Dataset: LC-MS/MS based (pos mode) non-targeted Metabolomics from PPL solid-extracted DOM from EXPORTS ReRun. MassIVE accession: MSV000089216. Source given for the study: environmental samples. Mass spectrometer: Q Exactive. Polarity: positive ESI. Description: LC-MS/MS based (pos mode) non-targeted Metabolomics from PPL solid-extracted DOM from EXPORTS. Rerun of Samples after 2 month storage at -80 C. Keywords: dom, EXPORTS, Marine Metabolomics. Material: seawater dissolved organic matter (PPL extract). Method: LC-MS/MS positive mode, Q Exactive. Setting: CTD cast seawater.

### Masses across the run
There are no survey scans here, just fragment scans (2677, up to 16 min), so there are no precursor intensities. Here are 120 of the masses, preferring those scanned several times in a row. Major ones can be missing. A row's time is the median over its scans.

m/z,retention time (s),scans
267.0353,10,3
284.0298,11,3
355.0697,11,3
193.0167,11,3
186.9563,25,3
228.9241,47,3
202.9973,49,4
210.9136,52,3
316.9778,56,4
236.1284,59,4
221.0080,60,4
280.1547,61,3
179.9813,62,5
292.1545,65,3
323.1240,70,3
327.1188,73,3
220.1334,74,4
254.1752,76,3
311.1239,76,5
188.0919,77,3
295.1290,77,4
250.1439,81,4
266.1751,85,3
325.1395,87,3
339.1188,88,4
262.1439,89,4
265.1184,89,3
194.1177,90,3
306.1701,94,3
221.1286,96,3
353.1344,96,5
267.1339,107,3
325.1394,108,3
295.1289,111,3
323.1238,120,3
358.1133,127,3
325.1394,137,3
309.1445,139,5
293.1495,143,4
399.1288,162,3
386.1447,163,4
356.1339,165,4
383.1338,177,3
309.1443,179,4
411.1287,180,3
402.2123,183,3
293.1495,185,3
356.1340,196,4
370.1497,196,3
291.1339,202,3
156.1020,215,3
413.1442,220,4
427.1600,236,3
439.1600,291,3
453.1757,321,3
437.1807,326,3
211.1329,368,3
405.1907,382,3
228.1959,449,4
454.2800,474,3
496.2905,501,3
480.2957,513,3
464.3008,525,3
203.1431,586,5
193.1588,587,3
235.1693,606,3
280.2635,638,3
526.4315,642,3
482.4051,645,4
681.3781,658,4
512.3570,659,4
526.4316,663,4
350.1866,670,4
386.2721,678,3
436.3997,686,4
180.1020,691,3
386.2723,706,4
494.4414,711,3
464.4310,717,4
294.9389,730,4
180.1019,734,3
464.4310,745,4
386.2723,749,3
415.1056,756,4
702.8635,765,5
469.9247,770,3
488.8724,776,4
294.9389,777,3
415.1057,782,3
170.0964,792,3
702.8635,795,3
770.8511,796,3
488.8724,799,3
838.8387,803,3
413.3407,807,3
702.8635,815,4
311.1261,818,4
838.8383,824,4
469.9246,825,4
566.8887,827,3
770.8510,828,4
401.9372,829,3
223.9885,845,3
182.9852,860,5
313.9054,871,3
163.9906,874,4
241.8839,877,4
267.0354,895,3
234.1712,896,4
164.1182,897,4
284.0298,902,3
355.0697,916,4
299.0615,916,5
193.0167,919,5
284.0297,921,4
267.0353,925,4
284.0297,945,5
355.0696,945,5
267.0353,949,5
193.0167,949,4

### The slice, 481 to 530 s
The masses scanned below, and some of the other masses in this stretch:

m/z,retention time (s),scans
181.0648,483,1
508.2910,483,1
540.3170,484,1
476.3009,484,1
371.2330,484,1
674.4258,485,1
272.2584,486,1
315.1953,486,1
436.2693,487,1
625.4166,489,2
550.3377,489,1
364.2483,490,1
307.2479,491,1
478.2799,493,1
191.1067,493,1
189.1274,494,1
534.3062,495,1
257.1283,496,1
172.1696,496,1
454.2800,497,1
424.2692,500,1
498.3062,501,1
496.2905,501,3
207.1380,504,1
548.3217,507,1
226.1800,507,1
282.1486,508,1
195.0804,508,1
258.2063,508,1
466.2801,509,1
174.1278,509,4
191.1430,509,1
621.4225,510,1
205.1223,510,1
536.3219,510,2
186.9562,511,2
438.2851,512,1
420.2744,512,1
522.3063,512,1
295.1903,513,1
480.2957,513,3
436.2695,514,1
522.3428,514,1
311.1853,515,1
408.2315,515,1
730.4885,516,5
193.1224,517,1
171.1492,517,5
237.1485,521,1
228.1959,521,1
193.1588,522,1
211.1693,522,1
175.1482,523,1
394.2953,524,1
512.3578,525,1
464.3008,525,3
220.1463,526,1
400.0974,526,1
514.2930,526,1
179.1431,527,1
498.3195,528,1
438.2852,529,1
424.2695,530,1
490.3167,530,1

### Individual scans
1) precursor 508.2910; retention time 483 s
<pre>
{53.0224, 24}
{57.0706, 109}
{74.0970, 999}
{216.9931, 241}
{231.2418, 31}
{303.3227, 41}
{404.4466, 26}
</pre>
Best ion formula, uncertain: C27H42NO8+. A better scan would help confirm this. (p = 0.82).
Peak formulas, by exact mass:
  74.0970 = C4H12N+
  57.0706 = C4H9+
Candidates for C27H41NO8 [M+H]+, with the chance of each:
  CCCC(=O)OC(Cc1ccc(OC(=O)C(C)CC)c(OC(=O)C(C)CC)c1)(NC(C)CC)C(=O)O (0.08)
  CCCCCC(=O)OC(Cc1ccc(OC(=O)C(C)C)c(OC(=O)C(C)C)c1)(NC(C)CC)C(=O)O (0.03)
  CCCC(=O)OC(Cc1ccc(OC(=O)CC(C)C)c(OC(=O)CC(C)C)c1)(NC(C)CC)C(=O)O (0.03)
  CCC(C)NC(Cc1ccc(OC(=O)C(C)C)c(OC(=O)C(C)C)c1)(OC(=O)CC(C)(C)C)C(=O)O (0.03)
  other (0.83)

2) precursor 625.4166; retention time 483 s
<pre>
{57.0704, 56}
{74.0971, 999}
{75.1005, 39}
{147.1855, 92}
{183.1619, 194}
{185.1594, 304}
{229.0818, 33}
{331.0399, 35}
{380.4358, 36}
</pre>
Small ions: 74.0971 C4H12N+, 57.0704 C4H9+.

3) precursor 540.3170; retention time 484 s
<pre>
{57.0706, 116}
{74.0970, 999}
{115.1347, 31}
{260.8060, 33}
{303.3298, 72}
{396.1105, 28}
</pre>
Best ion formula, uncertain: C28H46NO9+. Another ion of the same compound would help confirm this. (p = 0.90).
Peak formulas, by exact mass:
  74.0970 = C4H12N+
  57.0706 = C4H9+

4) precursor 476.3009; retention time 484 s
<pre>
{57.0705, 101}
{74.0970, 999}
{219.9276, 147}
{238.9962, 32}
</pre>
Best ion formula, uncertain: C27H42NO6+. A better scan would help confirm this. (p = 0.73).
Peak formulas, by exact mass:
  74.0970 = C4H12N+
  57.0705 = C4H9+

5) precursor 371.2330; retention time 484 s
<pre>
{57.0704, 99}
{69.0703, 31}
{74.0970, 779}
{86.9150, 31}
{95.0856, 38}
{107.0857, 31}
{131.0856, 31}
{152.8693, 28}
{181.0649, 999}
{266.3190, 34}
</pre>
Best ion formula, uncertain: C22H31N2O3+. (p = 0.76).
Peak formulas, by exact mass:
  181.0649 = C13H9O+
  74.0970 = C4H12N+
  57.0704 = C4H9+

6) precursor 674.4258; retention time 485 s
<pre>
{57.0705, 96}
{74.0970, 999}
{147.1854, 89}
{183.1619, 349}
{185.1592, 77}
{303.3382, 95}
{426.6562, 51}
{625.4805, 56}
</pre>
Small ions: 74.0970 C4H12N+, 57.0705 C4H9+. Tentative formulas, best first: C38H60NO9+, score 0.36.

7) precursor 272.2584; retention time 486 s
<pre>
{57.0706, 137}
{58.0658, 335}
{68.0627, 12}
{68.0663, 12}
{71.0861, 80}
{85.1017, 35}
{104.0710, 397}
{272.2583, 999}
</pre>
[M+H]+ of C16H33NO2; probably 2-(Dodecyldimethylammonio)acetate, CCCCCCCCCCCC[N+](C)(C)CC(=O)[O-] or a near isomer. (p = 0.82). Likely class: Carboxylic acids and derivatives.
Peak formulas, by exact mass:
  272.2583 = C16H34NO2+ precursor
  104.0710 = C4H10NO2+
  85.1017 = C6H13+
  71.0861 = C5H11+
  58.0658 = C3H8N+
  57.0706 = C4H9+

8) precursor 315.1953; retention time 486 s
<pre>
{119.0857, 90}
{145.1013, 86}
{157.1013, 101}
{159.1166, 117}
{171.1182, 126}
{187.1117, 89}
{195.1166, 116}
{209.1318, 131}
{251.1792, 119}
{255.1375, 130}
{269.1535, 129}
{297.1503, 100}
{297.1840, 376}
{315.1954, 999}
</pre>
Composition C20H27O3+; not identified further.

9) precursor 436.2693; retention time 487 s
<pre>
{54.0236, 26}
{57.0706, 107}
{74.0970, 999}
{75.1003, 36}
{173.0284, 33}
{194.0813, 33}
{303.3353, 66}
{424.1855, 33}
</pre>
Best ion formula, uncertain: C24H38NO6+. Another ion of the same compound would help confirm this. (p = 0.67).
Peak formulas, by exact mass:
  74.0970 = C4H12N+
  57.0706 = C4H9+

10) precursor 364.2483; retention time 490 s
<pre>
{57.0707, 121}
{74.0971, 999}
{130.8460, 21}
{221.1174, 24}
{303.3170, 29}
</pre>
Composition C21H34NO4+; not identified further. (p = 0.96).
Peak formulas, by exact mass:
  74.0971 = C4H12N+
  57.0707 = C4H9+
Candidates for C21H33NO4 [M+H]+, with the chance of each:
  methyl 2-[2-[1-(butylamino)-1-oxooctan-3-yl]phenoxy]acetate, CCCCCC(CC(=O)NCCCC)c1ccccc1OCC(=O)OC (0.11)
  other (0.89)

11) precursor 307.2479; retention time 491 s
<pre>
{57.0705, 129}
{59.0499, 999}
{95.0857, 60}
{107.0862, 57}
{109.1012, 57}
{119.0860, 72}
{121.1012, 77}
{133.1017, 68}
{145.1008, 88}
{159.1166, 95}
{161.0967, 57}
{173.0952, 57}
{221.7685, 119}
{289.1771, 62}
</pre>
Likely formula C16H34O5 ([M+H]+, ion C16H35O5+). (p = 0.75).
Peak formulas, by exact mass:
  159.1166 = C12H15+
  145.1008 = C11H13+
  133.1017 = C10H13+
  121.1012 = C9H13+
  119.0860 = C9H11+
  109.1012 = C8H13+
  107.0862 = C8H11+
  95.0857 = C7H11+
  59.0499 = C3H7O+
  57.0705 = C4H9+
Candidates for C16H34O5 [M+H]+, with the chance of each:
  CCCCOCC(C)OCC(C)OCC(C)OCC(C)O (0.24)
  2-[2-[2-(2-butoxypropoxy)propoxy]propoxy]propan-1-ol, CCCCOC(C)COC(C)COC(C)COC(C)CO (0.04)
  CC(C)COC(C)COC(C)COC(C)COC(C)CO (0.03)
  other (0.69)

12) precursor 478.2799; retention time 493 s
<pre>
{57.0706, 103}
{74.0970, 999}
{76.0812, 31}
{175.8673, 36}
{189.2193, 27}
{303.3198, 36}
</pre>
Small ions: 74.0970 C4H12N+. Tentative formulas, best first: C26H40NO7+, score 0.33.

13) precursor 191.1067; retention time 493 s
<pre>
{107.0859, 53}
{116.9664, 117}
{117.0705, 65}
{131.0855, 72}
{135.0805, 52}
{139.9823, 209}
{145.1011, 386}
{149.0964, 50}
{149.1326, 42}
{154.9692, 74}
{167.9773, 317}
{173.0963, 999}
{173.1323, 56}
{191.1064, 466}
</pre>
Composition C12H15O2+; not identified further. (p = 1.00).
Peak formulas, by exact mass:
  191.1064 = C12H15O2+ precursor
  173.0963 = C12H13O+ (loss of H2O)
  149.0964 = C10H13O+ (loss of C2H2O)
  145.1011 = C11H13+ (loss of CH2O2)
  135.0805 = C9H11O+ (loss of C3H4O)
  131.0855 = C10H11+ (loss of C2H4O2)
  117.0705 = C9H9+ (loss of C3H6O2)
  107.0859 = C8H11+ (loss of C4H4O2)
Candidates for C12H14O2 [M+H]+, with the chance of each:
  Ligustilide, CCCC=C1OC(=O)C2=C1CCC=C2 (0.14)
  other (0.86)

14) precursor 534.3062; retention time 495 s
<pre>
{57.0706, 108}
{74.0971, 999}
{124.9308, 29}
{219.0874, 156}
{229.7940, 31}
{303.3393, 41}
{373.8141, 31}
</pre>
Tentative formulas, best first: C29H44NO8+, score 0.51. Under C29H44NO8+: peaks explained: 219.0874 C9H15O6+, 57.0706 C4H9+.

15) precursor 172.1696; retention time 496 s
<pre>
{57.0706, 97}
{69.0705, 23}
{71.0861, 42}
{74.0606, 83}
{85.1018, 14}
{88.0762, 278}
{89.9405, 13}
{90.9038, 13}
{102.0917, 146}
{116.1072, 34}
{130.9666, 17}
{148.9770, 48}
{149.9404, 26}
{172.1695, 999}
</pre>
[M+H]+ of C10H21NO, probably Decanamide, CCCCCCCCCC(N)=O. (p = 0.73). Likely class: Fatty Acyls.
Peak formulas, by exact mass:
  172.1695 = C10H22NO+ precursor
  116.1072 = C6H14NO+ (loss of C4H8)
  102.0917 = C5H12NO+ (loss of C5H10)
  88.0762 = C4H10NO+ (loss of C6H12)
  85.1018 = C6H13+ (loss of C4H9NO)
  74.0606 = C3H8NO+ (loss of C7H14)
  71.0861 = C5H11+
  69.0705 = C5H9+
  57.0706 = C4H9+
Candidates for C10H21NO [M+H]+, with the chance of each:
  Decanamide, CCCCCCCCCC(N)=O (0.73)
  other (0.27)

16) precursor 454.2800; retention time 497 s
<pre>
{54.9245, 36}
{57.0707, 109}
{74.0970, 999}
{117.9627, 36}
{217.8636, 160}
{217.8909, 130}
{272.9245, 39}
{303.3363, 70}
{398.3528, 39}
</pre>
Best ion formula, uncertain: C24H40NO7+. A better scan would help confirm this. (p = 0.70).
Peak formulas, by exact mass:
  74.0970 = C4H12N+
  57.0707 = C4H9+

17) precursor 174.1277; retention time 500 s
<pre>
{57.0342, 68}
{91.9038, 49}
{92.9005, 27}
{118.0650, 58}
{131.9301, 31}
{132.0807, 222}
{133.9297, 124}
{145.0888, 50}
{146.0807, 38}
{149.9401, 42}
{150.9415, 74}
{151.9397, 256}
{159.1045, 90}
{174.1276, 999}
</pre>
Composition C12H16N+; not identified further.

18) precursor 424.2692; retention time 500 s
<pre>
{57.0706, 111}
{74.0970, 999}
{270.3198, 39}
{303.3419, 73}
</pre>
Best ion formula, uncertain: C23H38NO6+. (p = 0.57).
Peak formulas, by exact mass:
  74.0970 = C4H12N+
  57.0706 = C4H9+

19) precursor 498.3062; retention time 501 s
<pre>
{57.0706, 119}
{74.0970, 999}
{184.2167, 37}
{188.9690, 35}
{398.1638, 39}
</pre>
Best ion formula, uncertain: C26H44NO8+. (p = 0.71).
Peak formulas, by exact mass:
  74.0970 = C4H12N+
  57.0706 = C4H9+

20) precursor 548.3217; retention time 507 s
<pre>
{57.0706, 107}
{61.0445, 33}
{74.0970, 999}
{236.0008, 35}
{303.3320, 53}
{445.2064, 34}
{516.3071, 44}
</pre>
Small ions: 74.0970 C4H12N+. Tentative formulas, best first: C30H46NO8+, score 0.30.

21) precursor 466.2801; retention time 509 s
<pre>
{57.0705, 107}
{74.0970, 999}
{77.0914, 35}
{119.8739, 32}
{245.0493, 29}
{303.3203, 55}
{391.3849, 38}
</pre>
Tentative formulas, best first: C25H40NO7+, score 0.55. Under C25H40NO7+: assigned product ions: 74.0970 C4H12N+, 57.0705 C4H9+.

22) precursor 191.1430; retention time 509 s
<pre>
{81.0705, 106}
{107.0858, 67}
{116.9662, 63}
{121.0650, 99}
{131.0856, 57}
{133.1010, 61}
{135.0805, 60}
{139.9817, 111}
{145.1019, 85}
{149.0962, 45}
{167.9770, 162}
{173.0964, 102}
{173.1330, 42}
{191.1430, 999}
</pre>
Composition C13H19O+; not identified further. (p = 0.98).
Peak formulas, by exact mass:
  191.1430 = C13H19O+ precursor
  173.1330 = C13H17+ (loss of H2O)
  149.0962 = C10H13O+ (loss of C3H6)
  145.1019 = C11H13+ (loss of C2H6O)
  135.0805 = C9H11O+ (loss of C4H8)
  133.1010 = C10H13+ (loss of C3H6O)
  131.0856 = C10H11+ (loss of C3H8O)
  121.0650 = C8H9O+ (loss of C5H10)
  107.0858 = C8H11+ (loss of C5H8O)
  81.0705 = C6H9+

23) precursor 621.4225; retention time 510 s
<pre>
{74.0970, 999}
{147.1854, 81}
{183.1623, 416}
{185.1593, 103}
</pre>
Small ions: 74.0970 C4H12N+. Tentative formulas, best first: C33H57N4O7+, score 0.09.

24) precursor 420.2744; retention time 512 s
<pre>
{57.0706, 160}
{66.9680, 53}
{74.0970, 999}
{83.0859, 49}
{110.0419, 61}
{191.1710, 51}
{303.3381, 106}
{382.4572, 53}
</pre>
Best ion formula, uncertain: C24H38NO5+. A better scan would help confirm this. (p = 0.72).
Peak formulas, by exact mass:
  83.0859 = C6H11+
  74.0970 = C4H12N+
  57.0706 = C4H9+

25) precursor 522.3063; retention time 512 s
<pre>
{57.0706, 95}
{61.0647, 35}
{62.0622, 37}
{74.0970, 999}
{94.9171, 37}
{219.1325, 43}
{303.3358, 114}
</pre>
Best ion formula, uncertain: C28H44NO8+. (p = 0.56).
Peak formulas, by exact mass:
  74.0970 = C4H12N+
  57.0706 = C4H9+

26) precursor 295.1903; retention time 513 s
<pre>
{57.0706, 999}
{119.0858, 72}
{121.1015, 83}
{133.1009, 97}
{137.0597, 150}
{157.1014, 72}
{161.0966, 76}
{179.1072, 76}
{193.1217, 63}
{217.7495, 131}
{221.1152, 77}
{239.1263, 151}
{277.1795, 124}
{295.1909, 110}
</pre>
Tentatively CC(C)(C)C1=CC(O)(CCC(=O)O)C=C(C(C)(C)C)C1=O or a related isomer (C17H26O4, [M+H]+). (p = 0.57).
Peak formulas, by exact mass:
  295.1909 = C17H27O4+ precursor
  179.1072 = C11H15O2+
  161.0966 = C11H13O+
  157.1014 = C12H13+
  137.0597 = C8H9O2+
  133.1009 = C10H13+
  121.1015 = C9H13+
  119.0858 = C9H11+
  57.0706 = C4H9+
Candidates for C17H26O4 [M+H]+, with the chance of each:
  CC(C)(C)C1=CC(O)(CCC(=O)O)C=C(C(C)(C)C)C1=O (0.24)
  other (0.76)

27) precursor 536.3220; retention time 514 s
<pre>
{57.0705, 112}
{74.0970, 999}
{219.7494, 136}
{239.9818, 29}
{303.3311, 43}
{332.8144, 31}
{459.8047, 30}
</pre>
Small ions: 74.0970 C4H12N+, 57.0705 C4H9+. Tentative formulas, best first: C29H46NO8+, score 0.43.

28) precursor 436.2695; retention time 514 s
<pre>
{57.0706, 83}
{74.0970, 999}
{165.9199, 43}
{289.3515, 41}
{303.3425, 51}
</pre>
Small ions: 74.0970 C4H12N+. Tentative formulas, best first: C24H38NO6+, score 0.31.

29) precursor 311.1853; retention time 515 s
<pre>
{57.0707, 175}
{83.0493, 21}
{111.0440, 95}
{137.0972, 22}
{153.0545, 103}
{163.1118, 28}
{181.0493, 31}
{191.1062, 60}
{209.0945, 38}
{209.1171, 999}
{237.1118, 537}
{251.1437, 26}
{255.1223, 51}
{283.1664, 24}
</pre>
Likely formula C17H26O5 ([M+H]+, ion C17H27O5+). (p = 0.82).
Peak formulas, by exact mass:
  209.1171 = C12H17O3+
  153.0545 = C8H9O3+
  111.0440 = C6H7O2+
  57.0707 = C4H9+

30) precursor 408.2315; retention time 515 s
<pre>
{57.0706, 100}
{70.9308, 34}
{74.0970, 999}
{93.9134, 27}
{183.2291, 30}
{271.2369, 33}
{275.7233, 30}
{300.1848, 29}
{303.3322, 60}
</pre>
Best ion formula, uncertain: C21H34N3O3S+. (p = 0.51).
Peak formulas, by exact mass:
  74.0970 = C4H12N+
  57.0706 = C4H9+
Candidates for C21H33N3O3S [M+H]+, with the chance of each:
  CCN(CC)S(=O)(=O)Nc1ccc2occ(C3CCN(CC(C)C)CC3)c2c1 (0.11)
  other (0.89)

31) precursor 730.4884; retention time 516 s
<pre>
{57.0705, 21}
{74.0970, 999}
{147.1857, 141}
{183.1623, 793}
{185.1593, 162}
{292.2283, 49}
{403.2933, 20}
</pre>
Tentative formulas, best first: C42H68NO9+, score 0.57. The first would be C42H67NO9 as [M+H]+. Under C42H68NO9+: peaks explained: 292.2283 C18H30NO2+, 74.0970 C4H12N+.

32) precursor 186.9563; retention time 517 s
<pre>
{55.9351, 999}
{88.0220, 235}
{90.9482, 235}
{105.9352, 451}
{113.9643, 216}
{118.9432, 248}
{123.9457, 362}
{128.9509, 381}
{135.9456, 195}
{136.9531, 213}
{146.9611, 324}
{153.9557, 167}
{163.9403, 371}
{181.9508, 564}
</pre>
Reads as inorganic or metal-containing ion. (p = 0.80)

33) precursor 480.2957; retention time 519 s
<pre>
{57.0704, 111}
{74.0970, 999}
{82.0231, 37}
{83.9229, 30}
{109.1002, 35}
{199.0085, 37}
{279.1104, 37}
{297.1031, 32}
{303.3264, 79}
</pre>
Best ion formula, uncertain: C26H42NO7+. Another ion of the same compound would help confirm this. (p = 0.90).
Peak formulas, by exact mass:
  74.0970 = C4H12N+
  57.0704 = C4H9+

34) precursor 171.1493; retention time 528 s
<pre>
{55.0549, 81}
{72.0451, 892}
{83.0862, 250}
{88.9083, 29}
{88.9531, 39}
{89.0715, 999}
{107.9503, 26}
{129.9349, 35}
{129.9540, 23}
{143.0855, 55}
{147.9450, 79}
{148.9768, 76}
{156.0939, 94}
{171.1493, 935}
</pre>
Likely formula C9H18N2O ([M+H]+, ion C9H19N2O+). (p = 0.89).
Peak formulas, by exact mass:
  171.1493 = C9H19N2O+ precursor
  89.0715 = C3H9N2O+ (loss of C6H10)
  83.0862 = C6H11+ (loss of C3H8N2O)
  72.0451 = C3H6NO+ (loss of C6H13N)
  55.0549 = C4H7+
Candidates for C9H18N2O [M+H]+, with the chance of each:
  3-Cyclohexyl-1,1-dimethylurea, CN(C)C(=O)NC1CCCCC1 (0.14)
  other (0.86)

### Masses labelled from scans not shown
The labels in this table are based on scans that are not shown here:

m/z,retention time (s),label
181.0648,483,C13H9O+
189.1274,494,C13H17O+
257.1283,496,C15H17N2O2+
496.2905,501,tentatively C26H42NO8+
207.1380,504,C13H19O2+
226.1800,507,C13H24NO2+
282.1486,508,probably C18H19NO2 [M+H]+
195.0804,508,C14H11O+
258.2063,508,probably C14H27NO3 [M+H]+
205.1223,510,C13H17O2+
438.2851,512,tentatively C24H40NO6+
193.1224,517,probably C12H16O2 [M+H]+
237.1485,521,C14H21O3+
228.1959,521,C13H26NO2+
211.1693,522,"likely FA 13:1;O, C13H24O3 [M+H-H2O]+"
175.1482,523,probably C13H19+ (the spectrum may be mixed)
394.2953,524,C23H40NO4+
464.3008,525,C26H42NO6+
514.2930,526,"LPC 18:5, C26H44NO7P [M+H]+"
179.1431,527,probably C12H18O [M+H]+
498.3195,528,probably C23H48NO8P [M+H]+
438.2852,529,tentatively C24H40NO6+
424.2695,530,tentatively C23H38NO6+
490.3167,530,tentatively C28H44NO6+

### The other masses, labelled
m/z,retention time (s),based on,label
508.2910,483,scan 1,tentatively C27H42NO8+
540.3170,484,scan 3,tentatively C28H46NO9+
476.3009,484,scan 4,tentatively C27H42NO6+
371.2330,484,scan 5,tentatively C22H31N2O3+
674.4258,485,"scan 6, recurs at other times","not assigned (perhaps background, or a peak's tail)"
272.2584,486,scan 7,"likely 2-(Dodecyldimethylammonio)acetate or an isomer, C16H33NO2 [M+H]+, usually a lab contaminant"
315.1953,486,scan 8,probably C20H27O3+
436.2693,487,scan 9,tentatively C24H38NO6+
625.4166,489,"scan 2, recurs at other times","not assigned (perhaps background, or a peak's tail)"
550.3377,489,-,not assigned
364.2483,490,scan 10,C21H34NO4+
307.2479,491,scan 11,probably C16H34O5 [M+H]+
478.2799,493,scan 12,not assigned
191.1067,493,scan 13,C12H15O2+
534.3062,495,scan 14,not assigned
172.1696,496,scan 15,"likely Decanamide, C10H21NO [M+H]+"
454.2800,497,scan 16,tentatively C24H40NO7+
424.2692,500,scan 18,tentatively C23H38NO6+
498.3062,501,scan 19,tentatively C26H44NO8+
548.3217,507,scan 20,not assigned
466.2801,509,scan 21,not assigned
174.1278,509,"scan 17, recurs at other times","probably C12H16N+ (perhaps background, or a peak's tail)"
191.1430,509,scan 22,C13H19O+
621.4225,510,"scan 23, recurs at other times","not assigned (perhaps background, or a peak's tail)"
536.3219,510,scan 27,not assigned
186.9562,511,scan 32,probably an inorganic or metal-containing ion
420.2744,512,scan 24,tentatively C24H38NO5+
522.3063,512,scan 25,tentatively C28H44NO8+
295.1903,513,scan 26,"tentatively CC(C)(C)C1=CC(O)(CCC(=O)O)C=C(C(C)(C)C)C1=O or an isomer, C17H26O4 [M+H]+, usually a lab contaminant"
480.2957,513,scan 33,tentatively C26H42NO7+
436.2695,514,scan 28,not assigned
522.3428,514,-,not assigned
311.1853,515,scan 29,probably C17H26O5 [M+H]+
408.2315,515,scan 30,tentatively C21H34N3O3S+
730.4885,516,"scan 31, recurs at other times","not assigned (perhaps background, or a peak's tail)"
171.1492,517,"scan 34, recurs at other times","probably C9H18N2O [M+H]+ (perhaps background, or a peak's tail)"
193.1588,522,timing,probably [M+H-2H2O]+ of the molecule that gives 211.1693 (likely FA 13:1;O)
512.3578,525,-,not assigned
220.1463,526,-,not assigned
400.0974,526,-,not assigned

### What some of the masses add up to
- At 522 s, 2 masses probably come from one molecule, likely FA 13:1;O (C13H24O3): 211.1693 [M+H-H2O]+ and 193.1588 [M+H-2H2O]+.